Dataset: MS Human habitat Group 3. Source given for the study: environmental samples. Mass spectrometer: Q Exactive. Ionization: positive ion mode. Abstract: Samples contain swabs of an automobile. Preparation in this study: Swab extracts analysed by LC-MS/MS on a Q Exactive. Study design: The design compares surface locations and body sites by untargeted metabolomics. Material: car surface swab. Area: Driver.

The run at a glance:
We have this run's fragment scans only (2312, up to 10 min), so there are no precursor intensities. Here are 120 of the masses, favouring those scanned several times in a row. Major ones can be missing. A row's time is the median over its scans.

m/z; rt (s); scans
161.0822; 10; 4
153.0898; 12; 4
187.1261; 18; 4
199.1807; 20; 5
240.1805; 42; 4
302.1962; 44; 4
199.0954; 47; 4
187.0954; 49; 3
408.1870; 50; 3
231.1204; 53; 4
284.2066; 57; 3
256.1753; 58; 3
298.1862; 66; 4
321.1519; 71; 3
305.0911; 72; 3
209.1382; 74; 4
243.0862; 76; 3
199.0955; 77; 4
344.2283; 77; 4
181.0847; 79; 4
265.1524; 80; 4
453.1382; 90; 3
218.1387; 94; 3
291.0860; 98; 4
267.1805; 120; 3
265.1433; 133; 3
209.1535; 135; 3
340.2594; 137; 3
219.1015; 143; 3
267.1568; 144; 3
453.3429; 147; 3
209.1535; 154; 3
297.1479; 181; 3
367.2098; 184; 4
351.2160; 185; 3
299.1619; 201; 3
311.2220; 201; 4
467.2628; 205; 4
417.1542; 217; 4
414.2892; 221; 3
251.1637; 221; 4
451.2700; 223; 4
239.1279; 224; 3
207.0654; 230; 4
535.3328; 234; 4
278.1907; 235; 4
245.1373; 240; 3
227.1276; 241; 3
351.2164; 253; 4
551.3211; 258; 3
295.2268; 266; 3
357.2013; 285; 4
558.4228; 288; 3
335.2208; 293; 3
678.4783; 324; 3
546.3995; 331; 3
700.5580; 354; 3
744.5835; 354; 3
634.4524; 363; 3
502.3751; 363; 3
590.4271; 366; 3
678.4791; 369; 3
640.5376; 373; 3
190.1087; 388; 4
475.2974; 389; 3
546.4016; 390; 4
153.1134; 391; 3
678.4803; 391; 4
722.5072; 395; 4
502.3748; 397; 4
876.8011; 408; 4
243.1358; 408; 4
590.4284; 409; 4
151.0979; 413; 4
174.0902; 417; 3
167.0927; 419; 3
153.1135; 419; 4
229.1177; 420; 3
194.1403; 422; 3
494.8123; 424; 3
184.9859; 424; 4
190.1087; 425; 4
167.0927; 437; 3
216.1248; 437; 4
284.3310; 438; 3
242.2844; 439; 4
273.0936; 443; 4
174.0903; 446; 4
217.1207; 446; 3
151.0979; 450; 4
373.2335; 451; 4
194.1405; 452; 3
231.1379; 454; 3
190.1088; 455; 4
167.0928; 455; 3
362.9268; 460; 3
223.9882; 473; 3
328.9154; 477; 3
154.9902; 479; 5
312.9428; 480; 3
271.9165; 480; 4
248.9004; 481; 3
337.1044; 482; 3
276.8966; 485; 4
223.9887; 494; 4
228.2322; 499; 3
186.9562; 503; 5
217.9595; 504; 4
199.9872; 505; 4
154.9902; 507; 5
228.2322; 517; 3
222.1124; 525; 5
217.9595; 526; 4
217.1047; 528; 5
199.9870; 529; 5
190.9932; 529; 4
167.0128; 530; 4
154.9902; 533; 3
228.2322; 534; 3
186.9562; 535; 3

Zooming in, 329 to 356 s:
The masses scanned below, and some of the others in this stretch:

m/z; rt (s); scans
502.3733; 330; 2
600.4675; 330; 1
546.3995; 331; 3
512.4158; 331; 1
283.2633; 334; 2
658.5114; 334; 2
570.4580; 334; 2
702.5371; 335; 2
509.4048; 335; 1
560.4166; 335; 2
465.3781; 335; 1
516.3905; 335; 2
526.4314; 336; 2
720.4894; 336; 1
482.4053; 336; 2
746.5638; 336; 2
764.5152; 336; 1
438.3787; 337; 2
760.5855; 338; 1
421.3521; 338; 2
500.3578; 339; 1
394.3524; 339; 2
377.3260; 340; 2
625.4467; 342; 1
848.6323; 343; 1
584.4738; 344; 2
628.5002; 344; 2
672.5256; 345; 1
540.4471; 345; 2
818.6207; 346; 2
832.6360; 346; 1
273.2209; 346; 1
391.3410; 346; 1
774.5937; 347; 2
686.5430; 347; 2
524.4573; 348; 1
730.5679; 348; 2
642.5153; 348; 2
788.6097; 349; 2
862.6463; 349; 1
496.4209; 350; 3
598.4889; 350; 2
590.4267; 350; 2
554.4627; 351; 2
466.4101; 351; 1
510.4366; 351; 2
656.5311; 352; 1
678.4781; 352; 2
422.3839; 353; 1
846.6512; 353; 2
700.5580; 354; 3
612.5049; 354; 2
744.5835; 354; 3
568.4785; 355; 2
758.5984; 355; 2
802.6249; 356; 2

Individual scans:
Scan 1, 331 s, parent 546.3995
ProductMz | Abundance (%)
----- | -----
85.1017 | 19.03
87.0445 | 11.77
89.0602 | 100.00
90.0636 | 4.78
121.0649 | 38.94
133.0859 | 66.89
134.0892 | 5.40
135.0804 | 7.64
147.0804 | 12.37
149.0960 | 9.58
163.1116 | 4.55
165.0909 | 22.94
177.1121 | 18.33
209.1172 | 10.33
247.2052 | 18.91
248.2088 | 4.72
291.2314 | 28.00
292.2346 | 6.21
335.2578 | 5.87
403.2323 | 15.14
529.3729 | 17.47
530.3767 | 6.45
[M+NH4]+ of C29H52O8; a weak lead is CCCCCCCCCc1ccc(OCCOCCOCCOCCOCCOCCOCCO)cc1 or something close to it. Likely class: Benzene and substituted derivatives.
Structure candidates for C29H52O8 [M+NH4]+, most likely first: CCCCCCCCCc1ccc(OCCOCCOCCOCCOCCOCCOCCO)cc1, p=22%; CCCCCCC(C)(C)c1ccc(OCCOCCOCCOCCOCCOCCOCCO)cc1, p=18%; something else, p=60%
Assigned peaks: 529.3729 = C29H53O8+; 403.2323 = C20H35O8+; 291.2314 = C19H31O2+; 247.2052 = C17H27O+; 209.1172 = C12H17O3+; 165.0909 = C10H13O2+; 163.1116 = C11H15O+; 149.0960 = C10H13O+; 147.0804 = C10H11O+; 135.0804 = C9H11O+; 121.0649 = C8H9O+; 87.0445 = C4H7O2+; 85.1017 = C6H13+

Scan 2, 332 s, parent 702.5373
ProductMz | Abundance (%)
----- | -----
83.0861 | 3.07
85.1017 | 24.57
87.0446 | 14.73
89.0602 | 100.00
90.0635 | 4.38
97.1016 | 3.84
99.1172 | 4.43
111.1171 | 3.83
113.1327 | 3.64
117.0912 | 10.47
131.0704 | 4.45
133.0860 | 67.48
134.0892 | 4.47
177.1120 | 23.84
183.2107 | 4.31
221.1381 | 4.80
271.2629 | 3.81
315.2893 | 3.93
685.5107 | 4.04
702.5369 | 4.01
C35H76NO12+; most likely C35H72O12 as [M+NH4]+. No structure assigned. Likely class: Organooxygen compounds.
Structure candidates for C35H72O12 [M+NH4]+, most likely first: CCCCCCCCCCCCCOCCOCCOCCOCCOCCOCCOCCOCCOCCOCCOCCO, p=47%; CC(C)CCCCCCCCCCOCCOCCOCCOCCOCCOCCOCCOCCOCCOCCOCCO, p=4%; something else, p=49%
Assigned peaks: 702.5369 = C35H76NO12+ precursor; 685.5107 = C35H73O12+; 221.1381 = C10H21O5+; 183.2107 = C13H27+; 177.1120 = C8H17O4+; 131.0704 = C6H11O3+; 117.0912 = C6H13O2+; 99.1172 = C7H15+; 89.0602 = C4H9O2+; 87.0446 = C4H7O2+; 85.1017 = C6H13+

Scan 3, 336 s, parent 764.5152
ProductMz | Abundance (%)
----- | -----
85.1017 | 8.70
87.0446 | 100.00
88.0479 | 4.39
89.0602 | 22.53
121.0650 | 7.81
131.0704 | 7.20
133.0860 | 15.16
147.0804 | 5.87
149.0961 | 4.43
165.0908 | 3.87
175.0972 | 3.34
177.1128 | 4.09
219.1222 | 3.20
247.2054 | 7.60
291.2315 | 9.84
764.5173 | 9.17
Tentatively CCCCCCCCCc1ccc(OCCOCCOCCOCCOCCOCCOCCOCCOCCOCCOCCOC(C)=O)cc1 (C39H70O13, [M+NH4]+). Likely class: Phenol ethers.
Structure candidates for C39H70O13 [M+NH4]+, most likely first: CCCCCCCCCc1ccc(OCCOCCOCCOCCOCCOCCOCCOCCOCCOCCOCCOC(C)=O)cc1, p=63%; something else, p=37%
Assigned peaks: 764.5173 = C39H74NO13+ precursor; 291.2315 = C19H31O2+; 247.2054 = C17H27O+; 177.1128 = C8H17O4+; 149.0961 = C10H13O+; 147.0804 = C10H11O+; 131.0704 = C6H11O3+; 121.0650 = C8H9O+; 89.0602 = C4H9O2+; 87.0446 = C4H7O2+; 85.1017 = C6H13+

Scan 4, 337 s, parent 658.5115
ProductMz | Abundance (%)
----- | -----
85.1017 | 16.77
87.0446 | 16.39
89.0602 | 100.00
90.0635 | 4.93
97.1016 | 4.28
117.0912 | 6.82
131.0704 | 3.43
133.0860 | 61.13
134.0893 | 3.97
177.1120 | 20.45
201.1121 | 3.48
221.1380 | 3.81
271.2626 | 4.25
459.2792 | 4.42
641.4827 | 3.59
[M+NH4]+ of C33H68O11; a weak lead is C13-Alcohol-10-ethoxylate, CCCCCCCCCCCCCOCCOCCOCCOCCOCCOCCOCCOCCOCCOCCO or something close to it. Likely class: Organooxygen compounds.
Structure candidates for C33H68O11 [M+NH4]+, most likely first: C13-Alcohol-10-ethoxylate, CCCCCCCCCCCCCOCCOCCOCCOCCOCCOCCOCCOCCOCCOCCO, p=41%; CC(C)CCCCCCCCCCOCCOCCOCCOCCOCCOCCOCCOCCOCCOCCO, p=5%; something else, p=54%
Assigned peaks: 459.2792 = C20H43O11+; 271.2626 = C17H35O2+; 177.1120 = C8H17O4+; 117.0912 = C6H13O2+; 97.1016 = C7H13+; 89.0602 = C4H9O2+; 87.0446 = C4H7O2+; 85.1017 = C6H13+

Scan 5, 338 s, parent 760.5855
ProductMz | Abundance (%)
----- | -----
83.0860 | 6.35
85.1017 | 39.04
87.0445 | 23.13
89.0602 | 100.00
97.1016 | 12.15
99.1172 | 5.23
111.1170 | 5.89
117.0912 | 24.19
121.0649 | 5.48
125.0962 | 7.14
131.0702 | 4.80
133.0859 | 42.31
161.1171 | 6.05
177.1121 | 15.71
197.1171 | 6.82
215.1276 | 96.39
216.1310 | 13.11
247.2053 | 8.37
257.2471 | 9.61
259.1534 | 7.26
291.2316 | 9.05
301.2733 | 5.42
By mass alone: 125.0962 C8H13O+, 121.0649 C8H9O+, 117.0912 C6H13O2+, 111.1170 C8H15+, 99.1172 C7H15+, 97.1016 C7H13+, 89.0602 C4H9O2+, 87.0445 C4H7O2+, 85.1017 C6H13+, 83.0860 C6H11+. Formula: undetermined. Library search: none.

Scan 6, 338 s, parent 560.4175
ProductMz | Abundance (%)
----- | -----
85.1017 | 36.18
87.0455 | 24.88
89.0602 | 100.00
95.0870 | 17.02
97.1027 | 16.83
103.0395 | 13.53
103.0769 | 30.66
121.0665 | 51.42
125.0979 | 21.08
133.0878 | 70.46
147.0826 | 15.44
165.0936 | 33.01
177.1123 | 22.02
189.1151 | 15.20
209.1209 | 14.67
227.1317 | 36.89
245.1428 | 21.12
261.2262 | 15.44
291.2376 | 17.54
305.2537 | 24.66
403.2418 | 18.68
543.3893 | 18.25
The ion is C30H58NO8+. A better scan would help confirm this.
Assigned peaks: 543.3893 = C30H55O8+; 227.1317 = C15H17NO+•; 209.1209 = C15H15N+•; 189.1151 = C12H15NO+•; 103.0395 = C4H7O3+; 85.1017 = C6H13+

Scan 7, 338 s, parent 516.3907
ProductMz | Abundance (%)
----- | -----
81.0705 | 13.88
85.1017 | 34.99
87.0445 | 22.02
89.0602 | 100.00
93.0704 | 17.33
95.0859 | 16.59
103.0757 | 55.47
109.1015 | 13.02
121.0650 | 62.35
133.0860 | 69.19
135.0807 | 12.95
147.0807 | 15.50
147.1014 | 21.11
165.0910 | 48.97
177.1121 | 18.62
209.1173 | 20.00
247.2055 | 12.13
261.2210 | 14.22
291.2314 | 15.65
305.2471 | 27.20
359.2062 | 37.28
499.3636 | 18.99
Ion formula probably C28H54NO7+. A better scan would help confirm this.
Structure candidates for C28H50O7 [M+NH4]+, most likely first: CCCCCCCCCCc1ccc(OCCOCCOCCOCCOCCOCCO)cc1, p=19%; something else, p=81%
Assigned peaks: 499.3636 = C28H51O7+; 359.2062 = C18H31O7+; 261.2210 = C18H29O+; 247.2055 = C17H27O+; 209.1173 = C12H17O3+; 165.0910 = C10H13O2+; 147.1014 = C7H15O3+; 147.0807 = C10H11O+; 135.0807 = C9H11O+; 121.0650 = C8H9O+; 109.1015 = C8H13+; 103.0757 = C5H11O2+; 95.0859 = C7H11+; 93.0704 = C7H9+; 87.0445 = C4H7O2+; 85.1017 = C6H13+; 81.0705 = C6H9+

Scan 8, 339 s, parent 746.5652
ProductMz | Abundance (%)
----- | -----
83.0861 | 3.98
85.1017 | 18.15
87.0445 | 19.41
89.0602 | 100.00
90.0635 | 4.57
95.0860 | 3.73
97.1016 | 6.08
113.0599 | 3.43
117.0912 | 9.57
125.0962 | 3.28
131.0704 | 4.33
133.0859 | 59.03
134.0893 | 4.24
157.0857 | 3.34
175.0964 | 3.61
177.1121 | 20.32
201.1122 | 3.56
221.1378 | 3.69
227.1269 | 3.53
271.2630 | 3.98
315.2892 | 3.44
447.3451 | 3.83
C37H80NO13+; most likely C37H76O13 as [M+NH4]+. No structure assigned. Likely class: Organooxygen compounds.
Structure candidates for C37H76O13 [M+NH4]+, most likely first: CCCCCCCCCCCCCOCCOCCOCCOCCOCCOCCOCCOCCOCCOCCOCCOCCO, p=46%; CC(C)CCCCCCCCCCOCCOCCOCCOCCOCCOCCOCCOCCOCCOCCOCCOCCO, p=4%; something else, p=50%
Assigned peaks: 177.1121 = C8H17O4+; 131.0704 = C6H11O3+; 117.0912 = C6H13O2+; 97.1016 = C7H13+; 89.0602 = C4H9O2+; 87.0445 = C4H7O2+; 85.1017 = C6H13+

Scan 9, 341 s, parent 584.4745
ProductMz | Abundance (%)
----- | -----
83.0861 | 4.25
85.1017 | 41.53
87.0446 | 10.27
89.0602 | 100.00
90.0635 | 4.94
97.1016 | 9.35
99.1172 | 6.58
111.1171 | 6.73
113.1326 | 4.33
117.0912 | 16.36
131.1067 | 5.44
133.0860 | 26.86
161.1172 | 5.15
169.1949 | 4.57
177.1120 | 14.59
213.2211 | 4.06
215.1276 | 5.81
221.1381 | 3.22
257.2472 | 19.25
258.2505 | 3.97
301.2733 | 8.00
[M+NH4]+ of C30H62O9; a weak lead is CCCCCCCCOCCOCCOCCOCCOCCOCCOCCOCCOCCCCCC or something close to it. Likely class: Organooxygen compounds.
Assigned peaks: 301.2733 = C18H37O3+; 257.2472 = C16H33O2+; 215.1276 = C11H19O4+; 213.2211 = C14H29O+; 177.1120 = C8H17O4+; 169.1949 = C12H25+; 161.1172 = C8H17O3+; 131.1067 = C7H15O2+; 117.0912 = C6H13O2+; 113.1326 = C8H17+; 111.1171 = C8H15+; 99.1172 = C7H15+; 97.1016 = C7H13+; 89.0602 = C4H9O2+; 87.0446 = C4H7O2+; 85.1017 = C6H13+; 83.0861 = C6H11+

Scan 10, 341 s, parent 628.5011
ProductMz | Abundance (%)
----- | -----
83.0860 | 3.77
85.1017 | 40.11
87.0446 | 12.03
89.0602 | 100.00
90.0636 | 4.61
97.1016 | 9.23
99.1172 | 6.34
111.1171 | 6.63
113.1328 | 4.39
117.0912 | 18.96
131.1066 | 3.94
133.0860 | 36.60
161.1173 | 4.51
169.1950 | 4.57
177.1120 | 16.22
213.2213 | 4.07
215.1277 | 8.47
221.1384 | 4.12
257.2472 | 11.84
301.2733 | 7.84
[M+NH4]+ of C32H66O10; a weak lead is CCCCCCCCCCCCCCOCCOCCOCCOCCOCCOCCOCCOCCOCCO or something close to it. Likely class: Organooxygen compounds.
Assigned peaks: 301.2733 = C18H37O3+; 257.2472 = C16H33O2+; 221.1384 = C10H21O5+; 215.1277 = C11H19O4+; 213.2213 = C14H29O+; 177.1120 = C8H17O4+; 169.1950 = C12H25+; 161.1173 = C8H17O3+; 117.0912 = C6H13O2+; 113.1328 = C8H17+; 111.1171 = C8H15+; 99.1172 = C7H15+; 97.1016 = C7H13+; 89.0602 = C4H9O2+; 87.0446 = C4H7O2+; 85.1017 = C6H13+

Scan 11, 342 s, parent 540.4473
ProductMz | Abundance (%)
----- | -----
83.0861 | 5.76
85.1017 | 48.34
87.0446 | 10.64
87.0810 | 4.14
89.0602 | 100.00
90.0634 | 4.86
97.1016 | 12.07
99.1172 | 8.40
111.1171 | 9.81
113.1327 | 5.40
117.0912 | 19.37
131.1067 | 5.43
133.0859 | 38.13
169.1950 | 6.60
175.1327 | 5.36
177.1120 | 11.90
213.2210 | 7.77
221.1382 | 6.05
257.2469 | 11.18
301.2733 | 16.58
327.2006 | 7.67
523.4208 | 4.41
[M+NH4]+ of C28H58O8; a weak lead is CCCCCCCCCCCCCCOCCOCCOCCOCCOCCOCCOCCO or something close to it. Likely class: Organooxygen compounds.
Structure candidates for C28H58O8 [M+NH4]+, most likely first: CCCCCCCCCCCCCCOCCOCCOCCOCCOCCOCCOCCO, p=16%; CCCCCCCCCCCCOCC(C)OCC(C)OCCOCCOCCOCCOCCO, p=6%; something else, p=78%
Assigned peaks: 523.4208 = C28H59O8+; 327.2006 = C14H31O8+; 257.2469 = C16H33O2+; 213.2210 = C14H29O+; 175.1327 = C9H19O3+; 169.1950 = C12H25+; 131.1067 = C7H15O2+; 117.0912 = C6H13O2+; 113.1327 = C8H17+; 111.1171 = C8H15+; 99.1172 = C7H15+; 97.1016 = C7H13+; 87.0810 = C5H11O+; 87.0446 = C4H7O2+; 85.1017 = C6H13+; 83.0861 = C6H11+

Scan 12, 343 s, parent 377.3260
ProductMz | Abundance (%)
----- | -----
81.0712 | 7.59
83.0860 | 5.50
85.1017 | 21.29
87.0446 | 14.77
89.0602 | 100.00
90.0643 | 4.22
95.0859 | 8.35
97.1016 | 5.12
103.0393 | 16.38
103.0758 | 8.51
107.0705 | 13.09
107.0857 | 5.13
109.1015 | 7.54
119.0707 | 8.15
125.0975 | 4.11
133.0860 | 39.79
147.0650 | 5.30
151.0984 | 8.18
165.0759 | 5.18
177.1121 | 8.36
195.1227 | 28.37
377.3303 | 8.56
[M+H]+ of C21H44O5; a weak lead is 2-[2-[2-(2-tridecoxyethoxy)ethoxy]ethoxy]ethanol, CCCCCCCCCCCCCOCCOCCOCCOCCO or something close to it. Likely class: Organooxygen compounds.
Assigned peaks: 377.3303 = C21H45O5+ precursor; 195.1227 = C8H19O5+; 165.0759 = C6H13O5+; 147.0650 = C6H11O4+; 119.0707 = C5H11O3+; 109.1015 = C8H13+; 107.0857 = C8H11+; 107.0705 = C4H11O3+; 103.0758 = C5H11O2+; 103.0393 = C4H7O3+; 97.1016 = C7H13+; 95.0859 = C7H11+; 87.0446 = C4H7O2+; 85.1017 = C6H13+; 83.0860 = C6H11+

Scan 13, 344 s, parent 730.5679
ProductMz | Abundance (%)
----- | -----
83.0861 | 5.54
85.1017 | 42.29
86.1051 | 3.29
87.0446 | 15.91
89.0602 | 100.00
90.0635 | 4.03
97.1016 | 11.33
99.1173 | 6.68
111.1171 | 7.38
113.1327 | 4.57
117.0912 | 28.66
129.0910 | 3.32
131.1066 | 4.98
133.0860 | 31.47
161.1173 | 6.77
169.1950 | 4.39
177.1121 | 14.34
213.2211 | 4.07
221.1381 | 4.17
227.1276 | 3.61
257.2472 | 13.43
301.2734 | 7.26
[M+NH4]+ of C37H76O12; a weak lead is CCCCCCCCCCCCCCCOCCOCCOCCOCCOCCOCCOCCOCCOCCOCCOCCO or something close to it. Likely class: Organooxygen compounds.
Structure candidates for C37H76O12 [M+NH4]+, most likely first: CCCCCCCCCCCCCCCOCCOCCOCCOCCOCCOCCOCCOCCOCCOCCOCCO, p=41%; something else, p=59%
Assigned peaks: 301.2734 = C18H37O3+; 257.2472 = C16H33O2+; 221.1381 = C10H21O5+; 213.2211 = C14H29O+; 177.1121 = C8H17O4+; 169.1950 = C12H25+; 161.1173 = C8H17O3+; 131.1066 = C7H15O2+; 117.0912 = C6H13O2+; 113.1327 = C8H17+; 111.1171 = C8H15+; 99.1173 = C7H15+; 97.1016 = C7H13+; 89.0602 = C4H9O2+; 87.0446 = C4H7O2+; 85.1017 = C6H13+; 83.0861 = C6H11+

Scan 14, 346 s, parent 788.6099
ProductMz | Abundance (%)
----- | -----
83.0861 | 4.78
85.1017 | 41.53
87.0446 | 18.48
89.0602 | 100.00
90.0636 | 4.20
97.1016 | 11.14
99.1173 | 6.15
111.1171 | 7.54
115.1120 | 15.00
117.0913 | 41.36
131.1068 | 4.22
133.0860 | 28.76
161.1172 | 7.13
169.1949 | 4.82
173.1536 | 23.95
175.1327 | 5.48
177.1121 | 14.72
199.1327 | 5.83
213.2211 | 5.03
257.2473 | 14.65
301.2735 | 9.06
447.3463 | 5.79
[M+NH4]+ of C40H82O13; a weak lead is CCCCCCCCCCCCCCCCOCCOCCOCCOCCOCCOCCOCCOCCOCCOCCOCCOCCO or something close to it. Likely class: Organooxygen compounds.
Structure candidates for C40H82O13 [M+NH4]+, most likely first: CCCCCCCCCCCCCCCCOCCOCCOCCOCCOCCOCCOCCOCCOCCOCCOCCOCCO, p=38%; CCCCCCCCC(CCCCCC)COCCOCCOCCOCCOCCOCCOCCOCCOCCOCCOCCOCCO, p=5%; CCCCCCCCCCCCC(CC)COCCOCCOCCOCCOCCOCCOCCOCCOCCOCCOCCOCCO, p=4%; something else, p=53%
Assigned peaks: 301.2735 = C18H37O3+; 257.2473 = C16H33O2+; 213.2211 = C14H29O+; 199.1327 = C11H19O3+; 177.1121 = C8H17O4+; 175.1327 = C9H19O3+; 173.1536 = C10H21O2+; 169.1949 = C12H25+; 161.1172 = C8H17O3+; 131.1068 = C7H15O2+; 117.0913 = C6H13O2+; 115.1120 = C7H15O+; 111.1171 = C8H15+; 99.1173 = C7H15+; 97.1016 = C7H13+; 89.0602 = C4H9O2+; 87.0446 = C4H7O2+; 85.1017 = C6H13+; 83.0861 = C6H11+

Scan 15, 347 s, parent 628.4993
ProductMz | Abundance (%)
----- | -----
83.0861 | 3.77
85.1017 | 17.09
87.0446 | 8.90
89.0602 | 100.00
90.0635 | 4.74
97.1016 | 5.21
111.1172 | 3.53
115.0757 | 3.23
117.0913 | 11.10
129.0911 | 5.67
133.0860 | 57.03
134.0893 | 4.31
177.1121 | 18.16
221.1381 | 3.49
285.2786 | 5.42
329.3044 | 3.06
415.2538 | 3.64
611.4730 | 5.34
Level 3: related to the [M+NH4]+ ion of Polidocanol, CCCCCCCCCCCCOCCOCCOCCOCCOCCOCCOCCOCCOCCO, with +C2H4 (+28.0313 Da). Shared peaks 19, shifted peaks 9. Formula C32H66O10, [M+NH4]+. Reads as C2H4 more (chain two carbons longer, or two methyls). Treat the relationship as a lead only.
Assigned peaks: 611.4730 = C32H67O10+; 415.2538 = C18H39O10+; 329.3044 = C20H41O3+; 285.2786 = C18H37O2+; 221.1381 = C10H21O5+; 177.1121 = C8H17O4+; 117.0913 = C6H13O2+; 115.0757 = C6H11O2+; 111.1172 = C8H15+; 97.1016 = C7H13+; 89.0602 = C4H9O2+; 87.0446 = C4H7O2+; 85.1017 = C6H13+; 83.0861 = C6H11+

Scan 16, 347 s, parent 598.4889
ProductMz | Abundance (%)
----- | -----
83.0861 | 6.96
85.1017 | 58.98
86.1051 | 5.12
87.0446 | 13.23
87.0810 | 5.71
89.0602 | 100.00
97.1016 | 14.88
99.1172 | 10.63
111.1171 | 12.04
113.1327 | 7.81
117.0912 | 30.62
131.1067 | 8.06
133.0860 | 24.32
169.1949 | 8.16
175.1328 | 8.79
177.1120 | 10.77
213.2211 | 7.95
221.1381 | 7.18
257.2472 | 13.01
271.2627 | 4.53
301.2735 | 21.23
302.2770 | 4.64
C31H68NO9+; most likely C31H64O9 as [M+NH4]+. No structure assigned. Likely class: Organooxygen compounds.
Structure candidates for C31H64O9 [M+NH4]+, most likely first: CCCCCCCCCCCCOCCOCCOCCOCCOCCOCCOCCOCCOC(C)C, p=9%; CCCCCCCCCCCCOCC(C)OCC(C)OCC(C)OCCOCCOCCOCCOCCO, p=4%; something else, p=87%
Assigned peaks: 301.2735 = C18H37O3+; 271.2627 = C17H35O2+; 257.2472 = C16H33O2+; 213.2211 = C14H29O+; 175.1328 = C9H19O3+; 169.1949 = C12H25+; 131.1067 = C7H15O2+; 117.0912 = C6H13O2+; 113.1327 = C8H17+; 111.1171 = C8H15+; 99.1172 = C7H15+; 97.1016 = C7H13+; 87.0810 = C5H11O+; 87.0446 = C4H7O2+; 85.1017 = C6H13+; 83.0861 = C6H11+

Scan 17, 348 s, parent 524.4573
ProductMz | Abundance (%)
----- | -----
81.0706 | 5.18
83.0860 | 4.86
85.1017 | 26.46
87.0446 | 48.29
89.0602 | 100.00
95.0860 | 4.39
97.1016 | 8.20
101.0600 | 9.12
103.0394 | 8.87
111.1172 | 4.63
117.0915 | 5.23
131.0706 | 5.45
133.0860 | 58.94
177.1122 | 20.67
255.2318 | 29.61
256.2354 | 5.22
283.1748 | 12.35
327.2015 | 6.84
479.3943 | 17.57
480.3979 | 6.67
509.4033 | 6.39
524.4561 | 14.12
By mass alone: 131.0706 C6H11O3+, 117.0915 C6H13O2+, 103.0394 C4H7O3+, 101.0600 C5H9O2+, 97.1016 C7H13+, 89.0602 C4H9O2+, 87.0446 C4H7O2+, 85.1017 C6H13+, 81.0706 C6H9+. Formula: undetermined. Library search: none.

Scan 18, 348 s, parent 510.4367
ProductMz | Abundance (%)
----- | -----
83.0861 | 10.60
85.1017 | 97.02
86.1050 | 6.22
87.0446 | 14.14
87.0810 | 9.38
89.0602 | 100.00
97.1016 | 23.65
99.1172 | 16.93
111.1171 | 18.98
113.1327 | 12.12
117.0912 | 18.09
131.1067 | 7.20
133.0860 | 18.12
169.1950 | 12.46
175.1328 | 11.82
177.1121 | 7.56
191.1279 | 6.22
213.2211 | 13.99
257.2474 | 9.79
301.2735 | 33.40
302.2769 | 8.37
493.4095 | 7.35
[M+NH4]+ of C27H56O7; a weak lead is CCCCCCCCCCCCCCCOCCOCCOCCOCCOCCOCCO or something close to it. Likely class: Organooxygen compounds.
Assigned peaks: 493.4095 = C27H57O7+; 257.2474 = C16H33O2+; 213.2211 = C14H29O+; 191.1279 = C9H19O4+; 175.1328 = C9H19O3+; 169.1950 = C12H25+; 131.1067 = C7H15O2+; 117.0912 = C6H13O2+; 113.1327 = C8H17+; 111.1171 = C8H15+; 99.1172 = C7H15+; 97.1016 = C7H13+; 87.0810 = C5H11O+; 87.0446 = C4H7O2+; 85.1017 = C6H13+; 83.0861 = C6H11+

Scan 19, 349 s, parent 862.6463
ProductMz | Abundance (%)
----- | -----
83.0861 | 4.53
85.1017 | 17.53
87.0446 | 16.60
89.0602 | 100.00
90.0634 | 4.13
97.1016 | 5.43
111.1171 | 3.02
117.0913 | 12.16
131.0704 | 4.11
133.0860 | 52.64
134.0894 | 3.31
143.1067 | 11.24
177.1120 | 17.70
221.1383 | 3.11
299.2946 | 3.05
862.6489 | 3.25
C43H92NO15+; most likely C43H88O15 as [M+NH4]+. No structure assigned. Likely class: Organooxygen compounds.
Assigned peaks: 862.6489 = C43H92NO15+ precursor; 177.1120 = C8H17O4+; 143.1067 = C8H15O2+; 131.0704 = C6H11O3+; 117.0913 = C6H13O2+; 97.1016 = C7H13+; 89.0602 = C4H9O2+; 87.0446 = C4H7O2+; 85.1017 = C6H13+; 83.0861 = C6H11+

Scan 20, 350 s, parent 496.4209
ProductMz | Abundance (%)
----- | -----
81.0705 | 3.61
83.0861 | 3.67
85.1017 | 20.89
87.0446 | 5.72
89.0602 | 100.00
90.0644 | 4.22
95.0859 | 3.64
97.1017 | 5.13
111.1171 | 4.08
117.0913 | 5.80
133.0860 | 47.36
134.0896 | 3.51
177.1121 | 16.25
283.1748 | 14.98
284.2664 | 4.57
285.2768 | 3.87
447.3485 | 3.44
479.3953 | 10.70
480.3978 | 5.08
[M+NH4]+ of C26H54O7; a weak lead is 3,6,9,12,15,18-Hexaoxadotriacontan-1-ol, CCCCCCCCCCCCCCOCCOCCOCCOCCOCCOCCO or something close to it. Likely class: Organooxygen compounds.
Assigned peaks: 479.3953 = C26H55O7+; 283.1748 = C12H27O7+; 117.0913 = C6H13O2+; 111.1171 = C8H15+; 97.1017 = C7H13+; 87.0446 = C4H7O2+; 85.1017 = C6H13+

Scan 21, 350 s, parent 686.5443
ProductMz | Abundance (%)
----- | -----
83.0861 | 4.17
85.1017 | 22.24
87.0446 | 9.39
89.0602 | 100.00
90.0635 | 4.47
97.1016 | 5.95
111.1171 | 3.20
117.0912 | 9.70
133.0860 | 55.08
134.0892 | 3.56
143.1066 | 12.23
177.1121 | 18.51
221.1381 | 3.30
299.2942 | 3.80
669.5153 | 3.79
[M+NH4]+ of C35H72O11; a weak lead is CCCCCCCCCCCCCCCOCCOCCOCCOCCOCCOCCOCCOCCOCCOCCO or something close to it. Likely class: Organooxygen compounds.
Assigned peaks: 177.1121 = C8H17O4+; 143.1066 = C8H15O2+; 117.0912 = C6H13O2+; 97.1016 = C7H13+; 89.0602 = C4H9O2+; 87.0446 = C4H7O2+; 85.1017 = C6H13+; 83.0861 = C6H11+

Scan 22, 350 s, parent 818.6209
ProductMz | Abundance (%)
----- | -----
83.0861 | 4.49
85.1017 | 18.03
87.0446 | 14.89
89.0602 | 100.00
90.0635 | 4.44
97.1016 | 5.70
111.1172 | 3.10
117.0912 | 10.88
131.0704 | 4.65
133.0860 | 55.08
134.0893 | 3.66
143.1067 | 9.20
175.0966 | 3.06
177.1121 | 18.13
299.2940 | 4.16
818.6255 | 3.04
C41H88NO14+; most likely C41H84O14 as [M+NH4]+. No structure assigned.
Structure candidates for C41H84O14 [M+NH4]+, most likely first: CCCCCCCCCCCCCCCOCCOCCOCCOCCOCCOCCOCCOCCOCCOCCOCCOCCOCCO, p=50%; something else, p=50%
Assigned peaks: 818.6255 = C41H88NO14+ precursor; 299.2940 = C19H39O2+; 177.1121 = C8H17O4+; 143.1067 = C8H15O2+; 131.0704 = C6H11O3+; 117.0912 = C6H13O2+; 97.1016 = C7H13+; 89.0602 = C4H9O2+; 87.0446 = C4H7O2+; 85.1017 = C6H13+; 83.0861 = C6H11+

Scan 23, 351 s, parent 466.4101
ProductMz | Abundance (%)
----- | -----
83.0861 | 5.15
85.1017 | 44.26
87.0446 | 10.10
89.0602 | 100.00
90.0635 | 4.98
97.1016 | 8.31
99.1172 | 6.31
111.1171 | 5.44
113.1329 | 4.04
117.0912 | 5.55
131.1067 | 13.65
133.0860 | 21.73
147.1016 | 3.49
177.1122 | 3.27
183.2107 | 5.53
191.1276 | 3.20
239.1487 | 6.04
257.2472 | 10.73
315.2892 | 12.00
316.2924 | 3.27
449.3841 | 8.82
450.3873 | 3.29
C25H56NO6+; most likely C25H52O6 as [M+NH4]+. No structure assigned. Likely class: Organooxygen compounds.
Structure candidates for C25H52O6 [M+NH4]+, most likely first: CCCCCCCCCCCCOCCOCCOCC(C)OCC(C)OCC(C)O (in silico), p=11%; CCCCCCCCCCCCOCC(C)OCC(C)OCC(C)OCCOCCO, p=6%; something else, p=83%
Assigned peaks: 449.3841 = C25H53O6+; 239.1487 = C10H23O6+; 183.2107 = C13H27+; 131.1067 = C7H15O2+; 117.0912 = C6H13O2+; 113.1329 = C8H17+; 111.1171 = C8H15+; 99.1172 = C7H15+; 97.1016 = C7H13+; 87.0446 = C4H7O2+; 85.1017 = C6H13+; 83.0861 = C6H11+

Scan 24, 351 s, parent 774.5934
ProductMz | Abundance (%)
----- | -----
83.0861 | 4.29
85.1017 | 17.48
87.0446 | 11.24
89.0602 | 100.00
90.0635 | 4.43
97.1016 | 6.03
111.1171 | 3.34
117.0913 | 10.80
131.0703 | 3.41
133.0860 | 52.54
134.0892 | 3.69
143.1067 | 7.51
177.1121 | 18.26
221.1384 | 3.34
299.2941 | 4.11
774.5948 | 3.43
C39H84NO13+; most likely C39H80O13 as [M+NH4]+. No structure assigned. Likely class: Organooxygen compounds.
Structure candidates for C39H80O13 [M+NH4]+, most likely first: CCCCCCCCCCCCCCCOCCOCCOCCOCCOCCOCCOCCOCCOCCOCCOCCOCCO, p=49%; something else, p=51%
Assigned peaks: 774.5948 = C39H84NO13+ precursor; 299.2941 = C19H39O2+; 177.1121 = C8H17O4+; 143.1067 = C8H15O2+; 117.0913 = C6H13O2+; 97.1016 = C7H13+; 89.0602 = C4H9O2+; 87.0446 = C4H7O2+; 85.1017 = C6H13+; 83.0861 = C6H11+

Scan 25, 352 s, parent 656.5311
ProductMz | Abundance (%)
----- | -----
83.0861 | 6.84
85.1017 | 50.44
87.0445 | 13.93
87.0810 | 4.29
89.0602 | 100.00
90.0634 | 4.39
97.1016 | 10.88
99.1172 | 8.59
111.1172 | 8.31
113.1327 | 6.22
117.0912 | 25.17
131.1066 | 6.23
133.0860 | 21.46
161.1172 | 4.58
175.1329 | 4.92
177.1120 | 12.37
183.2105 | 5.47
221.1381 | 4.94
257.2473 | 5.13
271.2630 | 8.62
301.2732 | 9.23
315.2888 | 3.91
[M+NH4]+ of C34H70O10; a weak lead is CCCCCCCCCCCCCCCCOCCOCCOCCOCCOCCOCCOCCOCCOCCO or something close to it. Likely class: Organooxygen compounds.
Assigned peaks: 301.2732 = C18H37O3+; 271.2630 = C17H35O2+; 257.2473 = C16H33O2+; 183.2105 = C13H27+; 175.1329 = C9H19O3+; 161.1172 = C8H17O3+; 131.1066 = C7H15O2+; 117.0912 = C6H13O2+; 113.1327 = C8H17+; 111.1172 = C8H15+; 99.1172 = C7H15+; 97.1016 = C7H13+; 87.0810 = C5H11O+; 87.0445 = C4H7O2+; 85.1017 = C6H13+; 83.0861 = C6H11+

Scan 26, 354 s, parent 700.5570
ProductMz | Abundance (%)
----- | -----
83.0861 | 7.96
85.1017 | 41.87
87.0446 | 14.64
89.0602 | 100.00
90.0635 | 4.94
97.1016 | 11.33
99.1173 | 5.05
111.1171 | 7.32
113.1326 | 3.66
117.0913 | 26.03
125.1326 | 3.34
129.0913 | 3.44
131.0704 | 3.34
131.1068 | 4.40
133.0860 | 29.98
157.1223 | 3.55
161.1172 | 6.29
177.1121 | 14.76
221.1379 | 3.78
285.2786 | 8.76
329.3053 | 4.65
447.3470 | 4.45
C36H78NO11+; most likely C36H74O11 as [M+NH4]+. No structure assigned. Likely class: Organooxygen compounds.
Structure candidates for C36H74O11 [M+NH4]+, most likely first: CCCCCCCCCCCCCCCCOCCOCCOCCOCCOCCOCCOCCOCCOCCOCCO, p=50%; something else, p=50%
Assigned peaks: 329.3053 = C20H41O3+; 285.2786 = C18H37O2+; 177.1121 = C8H17O4+; 161.1172 = C8H17O3+; 131.1068 = C7H15O2+; 117.0913 = C6H13O2+; 111.1171 = C8H15+; 99.1173 = C7H15+; 97.1016 = C7H13+; 89.0602 = C4H9O2+; 87.0446 = C4H7O2+; 85.1017 = C6H13+; 83.0861 = C6H11+

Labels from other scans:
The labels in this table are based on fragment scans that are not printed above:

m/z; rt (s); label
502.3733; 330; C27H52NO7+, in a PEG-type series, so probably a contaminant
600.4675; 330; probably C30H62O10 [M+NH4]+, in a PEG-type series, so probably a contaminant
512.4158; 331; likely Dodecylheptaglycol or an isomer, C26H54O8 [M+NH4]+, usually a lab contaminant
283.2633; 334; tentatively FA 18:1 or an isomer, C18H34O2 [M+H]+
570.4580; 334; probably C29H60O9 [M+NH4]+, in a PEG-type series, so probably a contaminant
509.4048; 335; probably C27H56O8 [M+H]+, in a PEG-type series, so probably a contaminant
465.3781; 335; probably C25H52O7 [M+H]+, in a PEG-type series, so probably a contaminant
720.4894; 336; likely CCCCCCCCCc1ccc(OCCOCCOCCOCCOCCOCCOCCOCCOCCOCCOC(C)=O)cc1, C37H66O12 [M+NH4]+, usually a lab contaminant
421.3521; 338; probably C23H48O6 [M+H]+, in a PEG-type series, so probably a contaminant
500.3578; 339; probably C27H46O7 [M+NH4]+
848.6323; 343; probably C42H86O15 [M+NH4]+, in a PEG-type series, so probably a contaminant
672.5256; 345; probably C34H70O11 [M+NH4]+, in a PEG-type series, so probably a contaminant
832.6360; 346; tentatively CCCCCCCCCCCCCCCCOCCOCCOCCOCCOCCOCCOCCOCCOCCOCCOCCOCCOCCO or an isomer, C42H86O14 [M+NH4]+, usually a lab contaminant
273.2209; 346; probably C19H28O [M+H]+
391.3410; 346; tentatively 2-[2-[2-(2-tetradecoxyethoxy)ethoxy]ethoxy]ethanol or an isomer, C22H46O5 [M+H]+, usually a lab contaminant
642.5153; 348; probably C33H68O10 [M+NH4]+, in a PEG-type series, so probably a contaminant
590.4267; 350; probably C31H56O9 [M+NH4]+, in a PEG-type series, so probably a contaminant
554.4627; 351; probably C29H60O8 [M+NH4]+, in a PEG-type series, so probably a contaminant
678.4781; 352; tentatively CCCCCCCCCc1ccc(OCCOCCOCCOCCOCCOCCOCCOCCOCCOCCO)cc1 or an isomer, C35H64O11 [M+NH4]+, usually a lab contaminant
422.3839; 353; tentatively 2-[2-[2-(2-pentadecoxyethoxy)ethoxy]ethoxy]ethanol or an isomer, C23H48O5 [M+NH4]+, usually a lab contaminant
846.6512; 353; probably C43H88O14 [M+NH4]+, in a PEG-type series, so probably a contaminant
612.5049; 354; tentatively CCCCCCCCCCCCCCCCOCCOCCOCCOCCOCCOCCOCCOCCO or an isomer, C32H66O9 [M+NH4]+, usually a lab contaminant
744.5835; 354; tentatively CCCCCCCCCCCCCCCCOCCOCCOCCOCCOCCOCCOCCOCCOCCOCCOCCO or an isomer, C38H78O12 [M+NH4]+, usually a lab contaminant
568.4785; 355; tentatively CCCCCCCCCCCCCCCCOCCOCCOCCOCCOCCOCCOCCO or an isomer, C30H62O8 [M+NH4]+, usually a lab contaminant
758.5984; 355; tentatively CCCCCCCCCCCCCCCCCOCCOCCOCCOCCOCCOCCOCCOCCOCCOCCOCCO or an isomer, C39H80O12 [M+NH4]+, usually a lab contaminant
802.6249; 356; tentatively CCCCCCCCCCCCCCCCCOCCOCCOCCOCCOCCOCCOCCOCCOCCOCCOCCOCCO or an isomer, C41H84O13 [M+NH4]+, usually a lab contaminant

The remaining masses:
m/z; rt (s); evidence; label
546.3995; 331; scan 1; tentatively CCCCCCCCCc1ccc(OCCOCCOCCOCCOCCOCCOCCO)cc1 or an isomer, C29H52O8 [M+NH4]+, usually a lab contaminant
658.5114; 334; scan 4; tentatively C13-Alcohol-10-ethoxylate or an isomer, C33H68O11 [M+NH4]+, usually a lab contaminant
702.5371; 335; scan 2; probably C35H72O12 [M+NH4]+
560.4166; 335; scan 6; probably C30H58NO8+, in a PEG-type series, so probably a contaminant
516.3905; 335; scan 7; tentatively C28H54NO7+, in a PEG-type series, so probably a contaminant
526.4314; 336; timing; probably [M+NH4]+ of the molecule that gives 509.4048 (C27H56O8), in a PEG-type series, so probably a contaminant
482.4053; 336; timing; probably [M+NH4]+ of the molecule that gives 465.3781 (C25H52O7), in a PEG-type series, so probably a contaminant
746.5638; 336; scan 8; probably C37H76O13 [M+NH4]+
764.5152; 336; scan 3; tentatively CCCCCCCCCc1ccc(OCCOCCOCCOCCOCCOCCOCCOCCOCCOCCOCCOC(C)=O)cc1, C39H70O13 [M+NH4]+, usually a lab contaminant
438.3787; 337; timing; probably [M+NH4]+ of the molecule that gives 421.3521 (C23H48O6), in a PEG-type series, so probably a contaminant
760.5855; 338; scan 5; unlabelled
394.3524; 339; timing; probably [M+NH4]+ of the molecule that gives 377.3260 (C21H44O5), usually a lab contaminant
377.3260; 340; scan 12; tentatively 2-[2-[2-(2-tridecoxyethoxy)ethoxy]ethoxy]ethanol or an isomer, C21H44O5 [M+H]+, usually a lab contaminant
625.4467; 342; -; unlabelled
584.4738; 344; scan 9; tentatively CCCCCCCCOCCOCCOCCOCCOCCOCCOCCOCCOCCCCCC or an isomer, C30H62O9 [M+NH4]+, usually a lab contaminant
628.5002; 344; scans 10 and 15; tentatively CCCCCCCCCCCCCCOCCOCCOCCOCCOCCOCCOCCOCCOCCO or an isomer, C32H66O10 [M+NH4]+, usually a lab contaminant
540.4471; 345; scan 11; tentatively CCCCCCCCCCCCCCOCCOCCOCCOCCOCCOCCOCCO or an isomer, C28H58O8 [M+NH4]+, usually a lab contaminant
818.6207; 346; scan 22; probably C41H84O14 [M+NH4]+, in a PEG-type series, so probably a contaminant
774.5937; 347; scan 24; probably C39H80O13 [M+NH4]+, in a PEG-type series, so probably a contaminant
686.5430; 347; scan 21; tentatively CCCCCCCCCCCCCCCOCCOCCOCCOCCOCCOCCOCCOCCOCCOCCO or an isomer, C35H72O11 [M+NH4]+, usually a lab contaminant
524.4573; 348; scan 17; unlabelled
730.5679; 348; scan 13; tentatively CCCCCCCCCCCCCCCOCCOCCOCCOCCOCCOCCOCCOCCOCCOCCOCCO or an isomer, C37H76O12 [M+NH4]+, usually a lab contaminant
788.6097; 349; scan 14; tentatively CCCCCCCCCCCCCCCCOCCOCCOCCOCCOCCOCCOCCOCCOCCOCCOCCOCCO or an isomer, C40H82O13 [M+NH4]+, usually a lab contaminant
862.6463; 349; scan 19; probably C43H88O15 [M+NH4]+, in a PEG-type series, so probably a contaminant
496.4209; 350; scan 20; tentatively 3,6,9,12,15,18-Hexaoxadotriacontan-1-ol or an isomer, C26H54O7 [M+NH4]+, usually a lab contaminant
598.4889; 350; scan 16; probably C31H64O9 [M+NH4]+, in a PEG-type series, so probably a contaminant
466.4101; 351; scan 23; probably C25H52O6 [M+NH4]+, in a PEG-type series, so probably a contaminant
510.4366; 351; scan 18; tentatively CCCCCCCCCCCCCCCOCCOCCOCCOCCOCCOCCO or an isomer, C27H56O7 [M+NH4]+, usually a lab contaminant
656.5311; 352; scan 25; tentatively CCCCCCCCCCCCCCCCOCCOCCOCCOCCOCCOCCOCCOCCOCCO or an isomer, C34H70O10 [M+NH4]+, usually a lab contaminant
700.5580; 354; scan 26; probably C36H74O11 [M+NH4]+, in a PEG-type series, so probably a contaminant

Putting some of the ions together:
- At 335 s, 2 masses probably come from one molecule, C27H56O8, in a PEG-type series, so probably a contaminant: 509.4048 [M+H]+ and 526.4314 [M+NH4]+.
- At 335 s, 2 masses probably come from one molecule, C25H52O7, in a PEG-type series, so probably a contaminant: 465.3781 [M+H]+ and 482.4053 [M+NH4]+.
- At 338 s, 2 masses probably come from one molecule, C23H48O6, in a PEG-type series, so probably a contaminant: 421.3521 [M+H]+ and 438.3787 [M+NH4]+.
- At 340 s, 2 masses probably come from one molecule, tentatively 2-[2-[2-(2-tridecoxyethoxy)ethoxy]ethoxy]ethanol or an isomer (C21H44O5), usually a lab contaminant: 377.3260 [M+H]+ and 394.3524 [M+NH4]+.